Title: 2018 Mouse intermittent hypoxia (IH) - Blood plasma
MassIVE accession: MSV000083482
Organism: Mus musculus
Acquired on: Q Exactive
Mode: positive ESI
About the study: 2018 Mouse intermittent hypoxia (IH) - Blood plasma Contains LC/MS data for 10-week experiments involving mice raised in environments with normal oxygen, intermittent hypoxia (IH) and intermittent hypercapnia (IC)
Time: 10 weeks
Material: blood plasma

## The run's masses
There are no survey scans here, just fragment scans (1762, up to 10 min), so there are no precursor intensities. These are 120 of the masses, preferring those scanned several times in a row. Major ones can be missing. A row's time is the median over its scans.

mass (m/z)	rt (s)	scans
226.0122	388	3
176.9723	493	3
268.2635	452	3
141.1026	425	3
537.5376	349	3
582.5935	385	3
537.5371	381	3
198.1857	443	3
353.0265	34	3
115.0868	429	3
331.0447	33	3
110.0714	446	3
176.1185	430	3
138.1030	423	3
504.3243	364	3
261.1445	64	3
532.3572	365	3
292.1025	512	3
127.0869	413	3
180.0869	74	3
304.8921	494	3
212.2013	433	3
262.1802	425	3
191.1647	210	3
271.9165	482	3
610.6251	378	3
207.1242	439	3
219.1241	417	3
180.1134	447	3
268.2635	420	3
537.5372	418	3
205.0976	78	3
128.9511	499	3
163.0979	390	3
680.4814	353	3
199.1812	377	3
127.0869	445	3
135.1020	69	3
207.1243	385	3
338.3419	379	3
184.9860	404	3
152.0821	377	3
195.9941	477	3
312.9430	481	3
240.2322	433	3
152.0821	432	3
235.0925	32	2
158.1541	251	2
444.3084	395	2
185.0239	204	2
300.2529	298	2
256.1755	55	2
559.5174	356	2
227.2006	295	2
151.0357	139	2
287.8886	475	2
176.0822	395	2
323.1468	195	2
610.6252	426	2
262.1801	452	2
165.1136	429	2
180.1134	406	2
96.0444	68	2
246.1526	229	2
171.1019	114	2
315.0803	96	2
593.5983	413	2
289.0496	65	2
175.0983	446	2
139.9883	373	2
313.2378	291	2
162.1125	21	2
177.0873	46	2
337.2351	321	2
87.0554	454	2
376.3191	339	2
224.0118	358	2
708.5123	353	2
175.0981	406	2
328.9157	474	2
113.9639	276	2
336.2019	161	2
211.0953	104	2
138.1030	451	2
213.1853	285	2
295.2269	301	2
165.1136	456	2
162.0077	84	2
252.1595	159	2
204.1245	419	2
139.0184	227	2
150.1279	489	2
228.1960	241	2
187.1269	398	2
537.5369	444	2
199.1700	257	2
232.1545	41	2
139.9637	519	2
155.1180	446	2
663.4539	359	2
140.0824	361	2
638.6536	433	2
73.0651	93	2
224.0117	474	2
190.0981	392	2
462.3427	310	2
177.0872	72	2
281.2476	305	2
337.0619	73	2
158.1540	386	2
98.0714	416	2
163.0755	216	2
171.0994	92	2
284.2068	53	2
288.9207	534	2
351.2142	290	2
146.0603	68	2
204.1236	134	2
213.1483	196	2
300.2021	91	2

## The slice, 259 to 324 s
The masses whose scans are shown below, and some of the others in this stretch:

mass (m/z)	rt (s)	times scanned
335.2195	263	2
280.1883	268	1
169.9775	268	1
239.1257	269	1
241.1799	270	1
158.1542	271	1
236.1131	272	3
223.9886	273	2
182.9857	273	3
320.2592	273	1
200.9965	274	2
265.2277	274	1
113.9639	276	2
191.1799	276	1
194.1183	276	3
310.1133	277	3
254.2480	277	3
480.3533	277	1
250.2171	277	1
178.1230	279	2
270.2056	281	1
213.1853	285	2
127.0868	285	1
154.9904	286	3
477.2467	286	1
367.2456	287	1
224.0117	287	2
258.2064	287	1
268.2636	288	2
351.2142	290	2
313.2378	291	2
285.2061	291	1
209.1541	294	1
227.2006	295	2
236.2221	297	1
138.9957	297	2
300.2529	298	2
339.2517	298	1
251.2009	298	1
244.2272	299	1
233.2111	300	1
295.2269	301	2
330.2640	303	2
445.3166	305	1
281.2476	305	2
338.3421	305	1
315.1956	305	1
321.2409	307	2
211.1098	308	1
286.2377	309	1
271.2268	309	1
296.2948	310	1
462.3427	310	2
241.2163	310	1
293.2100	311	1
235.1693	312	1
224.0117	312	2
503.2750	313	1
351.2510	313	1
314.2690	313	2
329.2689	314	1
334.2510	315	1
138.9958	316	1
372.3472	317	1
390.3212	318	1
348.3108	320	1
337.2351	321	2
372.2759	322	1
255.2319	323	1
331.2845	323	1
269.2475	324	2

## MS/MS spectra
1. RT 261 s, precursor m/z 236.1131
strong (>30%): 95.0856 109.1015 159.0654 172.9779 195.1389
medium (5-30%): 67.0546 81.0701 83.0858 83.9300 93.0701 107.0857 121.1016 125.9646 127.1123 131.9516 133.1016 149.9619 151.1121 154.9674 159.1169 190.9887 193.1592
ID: Best ion formula, uncertain: C9H18NO6+.

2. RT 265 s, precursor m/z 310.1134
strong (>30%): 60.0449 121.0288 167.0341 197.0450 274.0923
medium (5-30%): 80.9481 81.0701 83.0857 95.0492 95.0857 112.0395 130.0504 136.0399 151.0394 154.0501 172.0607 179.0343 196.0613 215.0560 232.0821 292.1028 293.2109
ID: Likely N-acetylneuraminate, CC(=O)NC1C(O)CC(O)(C(=O)O)OC1C(O)C(O)CO or a close isomer (C11H19NO9, [M+H]+).
Peak formulas, by exact mass: 60.0449 C2H6NO+; 81.0701 C6H9+; 83.0857 C6H11+; 95.0492 C6H7O+; 95.0857 C7H11+; 112.0395 C5H6NO2+ (loss of C6H14O7); 121.0288 C7H5O2+; 130.0504 C5H8NO3+ (loss of C6H12O6); 136.0399 C7H6NO2+; 151.0394 C8H7O3+; 154.0501 C7H8NO3+; 167.0341 C8H7O4+; 172.0607 C7H10NO4+ (loss of C4H10O5); 179.0343 C9H7O4+; 196.0613 C9H10NO4+; 197.0450 C9H9O5+; 215.0560 C9H11O6+; 232.0821 C9H14NO6+ (loss of C2H6O3); 274.0923 C11H16NO7+ (loss of 2 H2O); 292.1028 C11H18NO8+ (loss of H2O)
Ranked candidates for C11H19NO9 [M+H]+: N-acetylneuraminate, CC(=O)NC1C(O)CC(O)(C(=O)O)OC1C(O)C(O)CO, p=0.35; Aceneuramic acid, CC(=O)NC(C(O)CC(=O)C(=O)O)C(O)C(O)C(O)CO, p=0.06; CC(=O)NC1C(O)CC(O)(C(=O)O)OC(CO)C(O)C1O, p=0.05; other, p=0.54

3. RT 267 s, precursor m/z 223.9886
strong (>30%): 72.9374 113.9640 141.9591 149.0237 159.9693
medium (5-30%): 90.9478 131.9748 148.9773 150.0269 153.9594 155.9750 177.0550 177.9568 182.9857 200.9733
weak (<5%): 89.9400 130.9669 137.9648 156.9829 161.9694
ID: Reads as inorganic or metal-containing ion.

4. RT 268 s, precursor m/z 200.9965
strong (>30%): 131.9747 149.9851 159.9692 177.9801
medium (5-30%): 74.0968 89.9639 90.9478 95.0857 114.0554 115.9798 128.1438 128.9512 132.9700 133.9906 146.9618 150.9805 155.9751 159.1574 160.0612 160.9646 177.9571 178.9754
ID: Reads as inorganic or metal-containing ion.

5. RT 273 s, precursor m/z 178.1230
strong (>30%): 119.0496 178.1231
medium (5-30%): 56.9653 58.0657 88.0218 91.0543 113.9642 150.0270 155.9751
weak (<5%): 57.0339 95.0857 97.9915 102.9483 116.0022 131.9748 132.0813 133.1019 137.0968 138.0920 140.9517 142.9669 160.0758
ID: Best ion formula, uncertain: C11H16NO+.
Peak formulas, by exact mass: 57.0339 C3H5O+ (loss of C8H11N); 58.0657 C3H8N+ (loss of C8H8O); 91.0543 C7H7+ (loss of C4H9NO); 95.0857 C7H11+ (loss of C4H5NO); 119.0496 C8H7O+ (loss of C3H9N); 132.0813 C9H10N+ (loss of C2H6O); 133.1019 C10H13+ (loss of CH3NO); 137.0968 C9H13O+ (loss of C2H3N); 138.0920 C8H12NO+ (loss of C3H4); 178.1231 C11H16NO+ (precursor)
Ranked candidates for C11H16NO [M]+: trimethyl(phenacyl)azanium, C[N+](C)(C)CC(=O)c1ccccc1, p=0.10; (2-formylphenyl)methyl-trimethylazanium, C[N+](C)(C)Cc1ccccc1C=O, p=0.07; (3-formylphenyl)methyl-trimethylazanium, C[N+](C)(C)Cc1cccc(C=O)c1, p=0.06; (4-formylphenyl)methyl-trimethylazanium, C[N+](C)(C)Cc1ccc(C=O)cc1, p=0.05; other, p=0.72

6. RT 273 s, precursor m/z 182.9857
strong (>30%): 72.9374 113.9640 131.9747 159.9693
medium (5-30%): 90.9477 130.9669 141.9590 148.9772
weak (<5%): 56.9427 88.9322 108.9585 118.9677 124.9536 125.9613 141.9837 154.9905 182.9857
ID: Reads as inorganic or metal-containing ion.

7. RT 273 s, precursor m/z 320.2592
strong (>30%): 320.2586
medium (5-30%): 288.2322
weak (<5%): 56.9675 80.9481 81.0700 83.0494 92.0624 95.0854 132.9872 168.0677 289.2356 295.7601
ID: Likely formula C20H33NO2 ([M+H]+, ion C20H34NO2+).
Peak formulas, by exact mass: 81.0700 C6H9+; 83.0494 C5H7O+; 95.0854 C7H11+; 288.2322 C19H30NO+ (loss of CH4O); 320.2586 C20H34NO2+ (precursor)
Ranked candidates for C20H33NO2 [M+H]+: COC1CC2C3C(C)CC4NC(=O)CCC4(C)C3CCC2(C)C1, p=0.19; COC1CCC2C3CCC4N(C)C(=O)CCC4(C)C3CCC12C, p=0.16; COC1CC2C3CCC4N(C)C(=O)CCC4(C)C3CCC2(C)C1, p=0.13; methyl 4-(dodecylamino)benzoate, CCCCCCCCCCCCNc1ccc(C(=O)OC)cc1, p=0.10; other, p=0.42

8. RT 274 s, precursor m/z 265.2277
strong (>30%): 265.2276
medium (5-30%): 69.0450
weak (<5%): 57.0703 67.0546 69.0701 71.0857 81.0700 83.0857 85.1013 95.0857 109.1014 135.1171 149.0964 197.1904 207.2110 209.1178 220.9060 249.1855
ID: Likely formula C16H28N2O ([M+H]+, ion C16H29N2O+).
Peak formulas, by exact mass: 57.0703 C4H9+; 67.0546 C5H7+ (loss of C11H22N2O); 69.0450 C3H5N2+ (loss of C13H24O); 69.0701 C5H9+ (loss of C11H20N2O); 71.0857 C5H11+ (loss of C11H18N2O); 81.0700 C6H9+ (loss of C10H20N2O); 83.0857 C6H11+ (loss of C10H18N2O); 85.1013 C6H13+ (loss of C10H16N2O); 95.0857 C7H11+ (loss of C9H18N2O); 109.1014 C8H13+ (loss of C8H16N2O); 135.1171 C10H15+ (loss of C6H14N2O); 149.0964 C10H13O+ (loss of C6H16N2); 197.1904 C13H25O+ (loss of C3H4N2); 207.2110 C15H27+ (loss of CH2N2O); 265.2276 C16H29N2O+ (precursor)
Ranked candidates for C16H28N2O [M+H]+: CCCCCCCCCCC(=O)CCn1ccnc1 (in silico), p=0.09; 1-imidazol-1-yltridecan-1-one, CCCCCCCCCCCCC(=O)n1ccnc1, p=0.09; other, p=0.82

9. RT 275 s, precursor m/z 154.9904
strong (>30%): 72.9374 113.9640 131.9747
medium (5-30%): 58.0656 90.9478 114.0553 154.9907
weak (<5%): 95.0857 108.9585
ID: Reads as inorganic or metal-containing ion.

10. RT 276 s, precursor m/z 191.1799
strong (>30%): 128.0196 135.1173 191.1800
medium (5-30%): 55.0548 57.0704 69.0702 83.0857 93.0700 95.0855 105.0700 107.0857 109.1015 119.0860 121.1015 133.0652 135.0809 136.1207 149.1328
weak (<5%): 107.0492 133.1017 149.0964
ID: Ion formula C14H23+; adduct and structure open.
Peak formulas, by exact mass: 55.0548 C4H7+ (loss of C10H16); 57.0704 C4H9+ (loss of C10H14); 69.0702 C5H9+ (loss of C9H14); 83.0857 C6H11+ (loss of C8H12); 93.0700 C7H9+ (loss of C7H14); 95.0855 C7H11+ (loss of C7H12); 105.0700 C8H9+ (loss of C6H14); 107.0857 C8H11+ (loss of C6H12); 109.1015 C8H13+ (loss of C6H10); 119.0860 C9H11+ (loss of C5H12); 121.1015 C9H13+ (loss of C5H10); 135.1173 C10H15+ (loss of C4H8); 149.1328 C11H17+ (loss of C3H6); 191.1800 C14H23+ (precursor)

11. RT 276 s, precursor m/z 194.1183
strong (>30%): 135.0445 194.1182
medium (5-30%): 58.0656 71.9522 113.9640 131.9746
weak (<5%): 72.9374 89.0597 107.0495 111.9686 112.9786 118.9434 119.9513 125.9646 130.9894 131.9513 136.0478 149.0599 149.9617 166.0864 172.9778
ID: Tentatively (4-carboxyphenyl)methyl-trimethylazanium, C[N+](C)(C)Cc1ccc(C(=O)O)cc1 (C11H16NO2, [M]+).
Peak formulas, by exact mass: 58.0656 C3H8N+ (loss of C8H8O2); 135.0445 C8H7O2+ (loss of C3H9N); 194.1182 C11H16NO2+ (precursor)
Ranked candidates for C11H16NO2 [M]+: (4-carboxyphenyl)methyl-trimethylazanium, C[N+](C)(C)Cc1ccc(C(=O)O)cc1, p=0.59; other, p=0.41

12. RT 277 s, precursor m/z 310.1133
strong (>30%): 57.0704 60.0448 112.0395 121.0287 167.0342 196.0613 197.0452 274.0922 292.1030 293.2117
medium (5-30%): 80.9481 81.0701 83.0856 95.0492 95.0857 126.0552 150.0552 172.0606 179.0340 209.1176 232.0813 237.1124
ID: Tentatively N-acetylneuraminate, CC(=O)NC1C(O)CC(O)(C(=O)O)OC1C(O)C(O)CO or a related isomer (C11H19NO9, [M+H]+).
Peak formulas, by exact mass: 57.0704 C4H9+; 60.0448 C2H6NO+; 81.0701 C6H9+; 83.0856 C6H11+; 95.0492 C6H7O+; 95.0857 C7H11+; 112.0395 C5H6NO2+ (loss of C6H14O7); 121.0287 C7H5O2+; 126.0552 C6H8NO2+ (loss of C5H12O7); 150.0552 C8H8NO2+; 167.0342 C8H7O4+; 172.0606 C7H10NO4+ (loss of C4H10O5); 179.0340 C9H7O4+; 196.0613 C9H10NO4+; 197.0452 C9H9O5+; 232.0813 C9H14NO6+ (loss of C2H6O3); 274.0922 C11H16NO7+ (loss of 2 H2O); 292.1030 C11H18NO8+ (loss of H2O)
Ranked candidates for C11H19NO9 [M+H]+: N-acetylneuraminate, CC(=O)NC1C(O)CC(O)(C(=O)O)OC1C(O)C(O)CO, p=0.39; Aceneuramic acid, CC(=O)NC(C(O)CC(=O)C(=O)O)C(O)C(O)C(O)CO, p=0.21; CC(=O)NC1C(O)CC(O)(C(=O)O)OC(CO)C(O)C1O, p=0.06; CC(=O)NC(C(O)C(O)CO)C1OC(O)(C(=O)O)CC1O, p=0.05; CC(=O)NC1C(O)CC(O)(C(=O)O)OC(C(O)CO)C1O, p=0.05; other, p=0.24

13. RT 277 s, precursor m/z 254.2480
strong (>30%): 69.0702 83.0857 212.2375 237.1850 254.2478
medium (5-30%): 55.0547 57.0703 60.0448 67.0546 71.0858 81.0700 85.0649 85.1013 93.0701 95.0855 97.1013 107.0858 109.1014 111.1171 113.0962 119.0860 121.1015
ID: Likely formula C16H31NO ([M+H]+, ion C16H32NO+).
Peak formulas, by exact mass: 55.0547 C4H7+ (loss of C12H25NO); 57.0703 C4H9+ (loss of C12H23NO); 60.0448 C2H6NO+ (loss of C14H26); 67.0546 C5H7+ (loss of C11H25NO); 69.0702 C5H9+ (loss of C11H23NO); 71.0858 C5H11+ (loss of C11H21NO); 81.0700 C6H9+ (loss of C10H23NO); 83.0857 C6H11+ (loss of C10H21NO); 85.0649 C5H9O+ (loss of C11H23N); 85.1013 C6H13+ (loss of C10H19NO); 93.0701 C7H9+; 95.0855 C7H11+ (loss of C9H21NO); 97.1013 C7H13+ (loss of C9H19NO); 107.0858 C8H11+; 109.1014 C8H13+ (loss of C8H19NO); 111.1171 C8H15+ (loss of C8H17NO); 113.0962 C7H13O+ (loss of C9H19N); 119.0860 C9H11+; 121.1015 C9H13+; 212.2375 C14H30N+ (loss of C2H2O); 254.2478 C16H32NO+ (precursor)
Ranked candidates for C16H31NO [M+H]+: N-[(E)-tetradec-2-enyl]acetamide, CCCCCCCCCCCC=CCNC(C)=O, p=0.21; other, p=0.79

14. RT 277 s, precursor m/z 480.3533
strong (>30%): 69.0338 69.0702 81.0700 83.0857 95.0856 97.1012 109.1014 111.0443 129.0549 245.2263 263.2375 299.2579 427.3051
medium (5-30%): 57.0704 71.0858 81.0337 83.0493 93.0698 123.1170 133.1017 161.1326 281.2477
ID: Likely formula C24H46O8 ([M+NH4]+, ion C24H50NO8+).
Peak formulas, by exact mass: 57.0704 C4H9+; 69.0338 C4H5O+; 69.0702 C5H9+; 71.0858 C5H11+; 81.0337 C5H5O+; 81.0700 C6H9+; 83.0493 C5H7O+; 83.0857 C6H11+; 93.0698 C7H9+; 95.0856 C7H11+; 97.1012 C7H13+; 109.1014 C8H13+; 111.0443 C6H7O2+; 123.1170 C9H15+; 129.0549 C6H9O3+; 133.1017 C10H13+; 161.1326 C12H17+; 245.2263 C18H29+; 263.2375 C18H31O+; 299.2579 C18H35O3+ (loss of C6H15NO5); 427.3051 C24H43O6+ (loss of 2 H2O + NH3)

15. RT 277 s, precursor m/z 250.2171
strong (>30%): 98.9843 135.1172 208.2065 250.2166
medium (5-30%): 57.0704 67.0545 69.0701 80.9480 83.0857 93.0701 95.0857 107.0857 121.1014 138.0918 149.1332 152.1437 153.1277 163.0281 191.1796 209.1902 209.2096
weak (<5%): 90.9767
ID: Ion formula C16H28NO+; adduct and structure open.
Peak formulas, by exact mass: 57.0704 C4H9+ (loss of C12H19NO); 67.0545 C5H7+ (loss of C11H21NO); 69.0701 C5H9+ (loss of C11H19NO); 83.0857 C6H11+ (loss of C10H17NO); 93.0701 C7H9+ (loss of C9H19NO); 95.0857 C7H11+ (loss of C9H17NO); 107.0857 C8H11+ (loss of C8H17NO); 121.1014 C9H13+ (loss of C7H15NO); 135.1172 C10H15+ (loss of C6H13NO); 138.0918 C8H12NO+ (loss of C8H16); 149.1332 C11H17+ (loss of C5H11NO); 152.1437 C10H18N+ (loss of C6H10O); 153.1277 C10H17O+ (loss of C6H11N); 191.1796 C14H23+ (loss of C2H5NO); 208.2065 C14H26N+ (loss of C2H2O); 209.1902 C14H25O+ (loss of C2H3N); 250.2166 C16H28NO+ (precursor)

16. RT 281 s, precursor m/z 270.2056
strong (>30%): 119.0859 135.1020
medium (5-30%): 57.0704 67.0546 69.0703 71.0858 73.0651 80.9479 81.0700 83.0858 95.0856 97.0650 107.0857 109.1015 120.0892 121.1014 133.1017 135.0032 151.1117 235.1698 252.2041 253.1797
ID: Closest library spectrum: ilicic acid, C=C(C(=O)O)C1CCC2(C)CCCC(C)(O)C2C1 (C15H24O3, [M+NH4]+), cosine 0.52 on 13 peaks; too weak to name it. Formula candidates: C15H28NO3+ 0.57. Under C15H28NO3+: assigned ions: 253.1797 C15H25O3+, 235.1698 C15H23O2+, 151.1117 C10H15O+, 135.1020 C6H15O3+, 133.1017 C10H13+, 121.1014 C9H13+, 119.0859 C9H11+, 109.1015 C8H13+, 107.0857 C8H11+, 97.0650 C6H9O+, 95.0856 C7H11+, 83.0858 C6H11+, 81.0700 C6H9+, 73.0651 C4H9O+, 71.0858 C5H11+, 69.0703 C5H9+, 67.0546 C5H7+, 57.0704 C4H9+. Losses from the precursor: NH3 to 253.1797, H2O + NH3 to 235.1698.

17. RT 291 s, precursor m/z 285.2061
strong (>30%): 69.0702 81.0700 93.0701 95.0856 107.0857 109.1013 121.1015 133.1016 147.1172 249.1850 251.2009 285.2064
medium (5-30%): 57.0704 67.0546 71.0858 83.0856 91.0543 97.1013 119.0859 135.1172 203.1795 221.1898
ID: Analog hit: FA 18:2;O3 | [M+H-H2O]+ | delta -26.0157 | -C2H2. Ion formula C16H29O4+. Treat the relationship as a lead only.
Peak formulas, by exact mass: 57.0704 C4H9+; 67.0546 C5H7+; 69.0702 C5H9+; 71.0858 C5H11+; 81.0700 C6H9+; 83.0856 C6H11+; 91.0543 C7H7+; 93.0701 C7H9+ (loss of C9H20O4); 95.0856 C7H11+ (loss of C9H18O4); 97.1013 C7H13+ (loss of C9H16O4); 107.0857 C8H11+ (loss of C8H18O4); 109.1013 C8H13+ (loss of C8H16O4); 119.0859 C9H11+; 121.1015 C9H13+ (loss of C7H16O4); 133.1016 C10H13+; 135.1172 C10H15+ (loss of C6H14O4); 147.1172 C11H15+; 203.1795 C15H23+; 249.1850 C16H25O2+ (loss of 2 H2O); 285.2064 C16H29O4+ (precursor)

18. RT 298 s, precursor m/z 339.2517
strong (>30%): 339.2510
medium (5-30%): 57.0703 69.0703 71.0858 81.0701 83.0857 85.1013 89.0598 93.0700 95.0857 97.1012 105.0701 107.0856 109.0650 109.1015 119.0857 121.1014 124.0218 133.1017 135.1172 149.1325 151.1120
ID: Best ion formula, uncertain: C18H36NaO4+. This ion alone may not settle the call.
Peak formulas, by exact mass: 57.0703 C4H9+; 69.0703 C5H9+; 71.0858 C5H11+; 81.0701 C6H9+; 83.0857 C6H11+; 85.1013 C6H13+; 93.0700 C7H9+; 95.0857 C7H11+; 97.1012 C7H13+; 105.0701 C8H9+; 107.0856 C8H11+; 109.0650 C7H9O+; 109.1015 C8H13+; 119.0857 C9H11+; 121.1014 C9H13+; 133.1017 C10H13+; 135.1172 C10H15+; 149.1325 C11H17+; 151.1120 C10H15O+; 339.2510 C18H36NaO4+ (precursor)

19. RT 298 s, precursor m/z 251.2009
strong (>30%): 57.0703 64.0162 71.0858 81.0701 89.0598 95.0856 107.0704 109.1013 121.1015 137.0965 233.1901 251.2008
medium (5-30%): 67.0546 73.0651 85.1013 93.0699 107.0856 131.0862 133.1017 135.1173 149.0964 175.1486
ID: Ion formula C16H27O2+; adduct and structure open.
Peak formulas, by exact mass: 57.0703 C4H9+ (loss of C12H18O2); 67.0546 C5H7+ (loss of C11H20O2); 71.0858 C5H11+ (loss of C11H16O2); 73.0651 C4H9O+ (loss of C12H18O); 81.0701 C6H9+ (loss of C10H18O2); 85.1013 C6H13+ (loss of C10H14O2); 93.0699 C7H9+ (loss of C9H18O2); 95.0856 C7H11+ (loss of C9H16O2); 107.0856 C8H11+ (loss of C8H16O2); 109.1013 C8H13+ (loss of C8H14O2); 121.1015 C9H13+ (loss of C7H14O2); 131.0862 C10H11+; 133.1017 C10H13+ (loss of C6H14O2); 135.1173 C10H15+ (loss of C6H12O2); 137.0965 C9H13O+ (loss of C7H14O); 149.0964 C10H13O+ (loss of C6H14O); 175.1486 C13H19+ (loss of C3H8O2); 233.1901 C16H25O+ (loss of H2O); 251.2008 C16H27O2+ (precursor)

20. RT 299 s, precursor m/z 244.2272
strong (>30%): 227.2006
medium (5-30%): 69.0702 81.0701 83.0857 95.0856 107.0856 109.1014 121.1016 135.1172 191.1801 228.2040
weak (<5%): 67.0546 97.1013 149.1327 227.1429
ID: Likely formula C14H26O2 ([M+NH4]+, ion C14H30NO2+).
Peak formulas, by exact mass: 69.0702 C5H9+ (loss of C9H21NO2); 81.0701 C6H9+; 83.0857 C6H11+ (loss of C8H19NO2); 95.0856 C7H11+; 107.0856 C8H11+; 109.1014 C8H13+; 121.1016 C9H13+; 191.1801 C14H23+ (loss of 2 H2O + NH3); 227.2006 C14H27O2+ (loss of NH3)

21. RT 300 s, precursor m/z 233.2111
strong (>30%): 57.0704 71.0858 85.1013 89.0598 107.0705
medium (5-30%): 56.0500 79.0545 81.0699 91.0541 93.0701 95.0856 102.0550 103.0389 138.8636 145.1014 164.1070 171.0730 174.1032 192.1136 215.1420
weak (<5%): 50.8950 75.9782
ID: Tentatively 2-(2-nonoxyethoxy)ethanol, CCCCCCCCCOCCOCCO (C13H28O3, [M+H]+). Likely class: Organooxygen compounds.
Peak formulas, by exact mass: 57.0704 C4H9+ (loss of C9H20O3); 71.0858 C5H11+ (loss of C8H18O3); 79.0545 C6H7+; 81.0699 C6H9+; 85.1013 C6H13+ (loss of C7H16O3); 93.0701 C7H9+; 95.0856 C7H11+; 107.0705 C4H11O3+ (loss of C9H18)
Ranked candidates for C13H28O3 [M+H]+: 2-(2-nonoxyethoxy)ethanol, CCCCCCCCCOCCOCCO, p=0.55; 2-[2-(7-methyloctoxy)ethoxy]ethanol, CC(C)CCCCCCOCCOCCO, p=0.04; other, p=0.41

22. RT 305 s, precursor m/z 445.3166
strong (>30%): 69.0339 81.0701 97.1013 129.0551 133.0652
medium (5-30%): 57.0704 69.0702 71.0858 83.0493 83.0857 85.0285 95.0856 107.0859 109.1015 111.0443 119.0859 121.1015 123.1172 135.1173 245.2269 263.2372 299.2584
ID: Ion formula C24H45O7+; adduct and structure open.
Peak formulas, by exact mass: 57.0704 C4H9+; 69.0339 C4H5O+; 69.0702 C5H9+; 71.0858 C5H11+; 81.0701 C6H9+; 83.0493 C5H7O+; 83.0857 C6H11+; 85.0285 C4H5O2+; 95.0856 C7H11+; 97.1013 C7H13+; 107.0859 C8H11+; 109.1015 C8H13+; 111.0443 C6H7O2+; 119.0859 C9H11+; 121.1015 C9H13+; 123.1172 C9H15+; 129.0551 C6H9O3+; 133.0652 C9H9O+; 135.1173 C10H15+; 263.2372 C18H31O+ (loss of C6H14O6); 299.2584 C18H35O3+ (loss of C6H10O4)

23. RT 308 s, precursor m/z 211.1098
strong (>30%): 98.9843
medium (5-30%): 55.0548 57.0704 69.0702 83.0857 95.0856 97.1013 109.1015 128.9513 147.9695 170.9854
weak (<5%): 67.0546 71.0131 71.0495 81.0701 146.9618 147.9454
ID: Likely formula C8H19O4P ([M+H]+, ion C8H20O4P+).
Peak formulas, by exact mass: 55.0548 C4H7+; 57.0704 C4H9+ (loss of C4H11O4P); 69.0702 C5H9+; 81.0701 C6H9+; 83.0857 C6H11+; 95.0856 C7H11+; 97.1013 C7H13+; 98.9843 H4O4P+ (loss of C8H16); 109.1015 C8H13+
Ranked candidates for C8H19O4P [M+H]+: Di-n-butyl phosphate, CCCCOP(=O)(O)OCCCC, p=0.35; other, p=0.65

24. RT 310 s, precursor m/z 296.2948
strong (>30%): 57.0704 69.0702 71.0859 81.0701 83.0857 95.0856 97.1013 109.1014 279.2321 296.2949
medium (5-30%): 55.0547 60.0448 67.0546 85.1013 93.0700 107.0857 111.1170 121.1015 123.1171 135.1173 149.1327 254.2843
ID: Ion formula C19H38NO+; adduct and structure open. A better scan would help confirm this.
Peak formulas, by exact mass: 55.0547 C4H7+; 57.0704 C4H9+; 60.0448 C2H6NO+; 67.0546 C5H7+; 69.0702 C5H9+; 71.0859 C5H11+; 81.0701 C6H9+; 83.0857 C6H11+; 85.1013 C6H13+; 93.0700 C7H9+; 95.0856 C7H11+; 97.1013 C7H13+ (loss of C12H25NO); 107.0857 C8H11+; 109.1014 C8H13+ (loss of C11H25NO); 111.1170 C8H15+ (loss of C11H23NO); 121.1015 C9H13+; 123.1171 C9H15+ (loss of C10H23NO); 135.1173 C10H15+; 149.1327 C11H17+; 254.2843 C17H36N+ (loss of C2H2O); 296.2949 C19H38NO+ (precursor)

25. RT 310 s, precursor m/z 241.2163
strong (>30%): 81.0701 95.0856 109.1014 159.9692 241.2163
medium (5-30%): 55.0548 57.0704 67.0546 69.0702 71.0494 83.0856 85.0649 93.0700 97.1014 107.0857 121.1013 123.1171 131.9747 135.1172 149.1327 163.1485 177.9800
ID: Likely formula C15H28O2 ([M+H]+, ion C15H29O2+).
Peak formulas, by exact mass: 55.0548 C4H7+ (loss of C11H22O2); 57.0704 C4H9+ (loss of C11H20O2); 67.0546 C5H7+ (loss of C10H22O2); 69.0702 C5H9+ (loss of C10H20O2); 71.0494 C4H7O+ (loss of C11H22O); 81.0701 C6H9+ (loss of C9H20O2); 83.0856 C6H11+ (loss of C9H18O2); 85.0649 C5H9O+ (loss of C10H20O); 93.0700 C7H9+; 95.0856 C7H11+ (loss of C8H18O2); 97.1014 C7H13+ (loss of C8H16O2); 107.0857 C8H11+; 109.1014 C8H13+ (loss of C7H16O2); 121.1013 C9H13+; 123.1171 C9H15+ (loss of C6H14O2); 163.1485 C12H19+; 241.2163 C15H29O2+ (precursor)

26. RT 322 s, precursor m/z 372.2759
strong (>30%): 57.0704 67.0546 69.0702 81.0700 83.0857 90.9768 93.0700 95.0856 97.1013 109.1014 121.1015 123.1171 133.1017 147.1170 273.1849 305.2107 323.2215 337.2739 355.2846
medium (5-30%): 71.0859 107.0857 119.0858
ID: Best ion formula, uncertain: C20H38NO5+.
Peak formulas, by exact mass: 57.0704 C4H9+; 67.0546 C5H7+; 69.0702 C5H9+; 71.0859 C5H11+; 81.0700 C6H9+; 83.0857 C6H11+; 93.0700 C7H9+; 95.0856 C7H11+; 97.1013 C7H13+; 107.0857 C8H11+; 109.1014 C8H13+; 119.0858 C9H11+; 121.1015 C9H13+; 123.1171 C9H15+; 133.1017 C10H13+; 147.1170 C11H15+; 273.1849 C18H25O2+; 305.2107 C19H29O3+; 323.2215 C19H31O4+

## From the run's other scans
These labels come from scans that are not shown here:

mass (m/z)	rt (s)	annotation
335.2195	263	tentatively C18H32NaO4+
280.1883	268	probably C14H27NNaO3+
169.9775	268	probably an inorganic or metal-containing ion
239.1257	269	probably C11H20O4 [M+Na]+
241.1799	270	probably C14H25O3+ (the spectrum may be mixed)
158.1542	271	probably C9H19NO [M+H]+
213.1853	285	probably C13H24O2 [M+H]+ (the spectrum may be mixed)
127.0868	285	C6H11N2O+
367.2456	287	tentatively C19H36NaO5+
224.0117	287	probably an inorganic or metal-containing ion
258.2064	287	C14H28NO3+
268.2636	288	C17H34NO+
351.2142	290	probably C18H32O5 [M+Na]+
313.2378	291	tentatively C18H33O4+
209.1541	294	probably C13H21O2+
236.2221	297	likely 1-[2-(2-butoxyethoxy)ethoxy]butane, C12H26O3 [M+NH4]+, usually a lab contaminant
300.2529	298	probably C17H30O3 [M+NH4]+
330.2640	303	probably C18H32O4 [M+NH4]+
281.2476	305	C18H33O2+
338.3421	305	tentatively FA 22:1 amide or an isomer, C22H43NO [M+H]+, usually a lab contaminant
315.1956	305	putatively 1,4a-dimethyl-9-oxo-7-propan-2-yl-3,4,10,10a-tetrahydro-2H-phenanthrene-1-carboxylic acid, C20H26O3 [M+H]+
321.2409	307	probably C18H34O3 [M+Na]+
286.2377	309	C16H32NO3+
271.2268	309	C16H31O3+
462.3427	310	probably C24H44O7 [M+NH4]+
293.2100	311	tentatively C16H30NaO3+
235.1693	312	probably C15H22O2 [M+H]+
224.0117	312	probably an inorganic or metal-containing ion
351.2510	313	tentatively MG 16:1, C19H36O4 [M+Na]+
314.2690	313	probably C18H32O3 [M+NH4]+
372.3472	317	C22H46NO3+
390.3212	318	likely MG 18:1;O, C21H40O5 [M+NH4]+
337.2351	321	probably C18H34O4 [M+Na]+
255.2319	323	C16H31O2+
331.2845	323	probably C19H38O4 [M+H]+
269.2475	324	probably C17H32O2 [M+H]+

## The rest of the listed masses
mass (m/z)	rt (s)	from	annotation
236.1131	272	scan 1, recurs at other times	tentatively C9H18NO6+ (perhaps background, or a peak's tail)
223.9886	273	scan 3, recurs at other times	probably an inorganic or metal-containing ion (perhaps background, or a peak's tail)
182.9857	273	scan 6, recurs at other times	probably an inorganic or metal-containing ion (perhaps background, or a peak's tail)
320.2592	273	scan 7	probably C20H33NO2 [M+H]+
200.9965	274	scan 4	probably an inorganic or metal-containing ion
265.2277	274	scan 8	probably C16H28N2O [M+H]+
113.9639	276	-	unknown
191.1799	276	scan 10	C14H23+
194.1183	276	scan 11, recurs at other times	tentatively (4-carboxyphenyl)methyl-trimethylazanium, C11H16NO2 [M]+, usually a lab contaminant (perhaps background, or a peak's tail)
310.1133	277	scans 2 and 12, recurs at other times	likely N-acetylneuraminate or an isomer, C11H19NO9 [M+H]+ (perhaps background, or a peak's tail)
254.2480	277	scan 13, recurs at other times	probably C16H31NO [M+H]+ (perhaps background, or a peak's tail)
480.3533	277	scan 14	probably C24H46O8 [M+NH4]+
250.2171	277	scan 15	C16H28NO+
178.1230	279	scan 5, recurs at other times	tentatively C11H16NO+ (perhaps background, or a peak's tail)
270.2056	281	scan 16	unknown
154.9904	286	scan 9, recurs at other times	probably an inorganic or metal-containing ion (perhaps background, or a peak's tail)
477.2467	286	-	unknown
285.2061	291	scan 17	C16H29O4+
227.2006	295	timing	probably [M+H]+ of the molecule that gives 244.2272 (C14H26O2)
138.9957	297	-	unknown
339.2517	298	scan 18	tentatively C18H36NaO4+
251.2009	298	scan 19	C16H27O2+
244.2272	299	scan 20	probably C14H26O2 [M+NH4]+
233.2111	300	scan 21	tentatively 2-(2-nonoxyethoxy)ethanol, C13H28O3 [M+H]+, usually a lab contaminant
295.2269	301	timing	probably [M+H-H2O]+ of the molecule that gives 330.2640 (C18H32O4)
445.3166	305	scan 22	C24H45O7+
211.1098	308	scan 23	probably C8H19O4P [M+H]+
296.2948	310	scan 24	probably C19H38NO+
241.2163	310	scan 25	probably C15H28O2 [M+H]+
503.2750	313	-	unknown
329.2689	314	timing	probably [M+H]+ of the molecule that gives 351.2510 (tentatively MG 16:1)
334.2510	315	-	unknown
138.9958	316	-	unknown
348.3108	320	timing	probably [M+NH4]+ of the molecule that gives 331.2845 (C19H38O4)
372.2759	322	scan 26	tentatively C20H38NO5+

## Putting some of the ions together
- At 299 s, 2 masses probably come from one molecule, C14H26O2: 244.2272 [M+NH4]+ and 227.2006 [M+H]+.
- At 303 s, 2 masses probably come from one molecule, C18H32O4: 330.2640 [M+NH4]+ and 295.2269 [M+H-H2O]+.
- At 313 s, 2 masses probably come from one molecule, tentatively MG 16:1 (C19H36O4): 351.2510 [M+Na]+ and 329.2689 [M+H]+.
- At 323 s, 2 masses probably come from one molecule, C19H38O4: 331.2845 [M+H]+ and 348.3108 [M+NH4]+.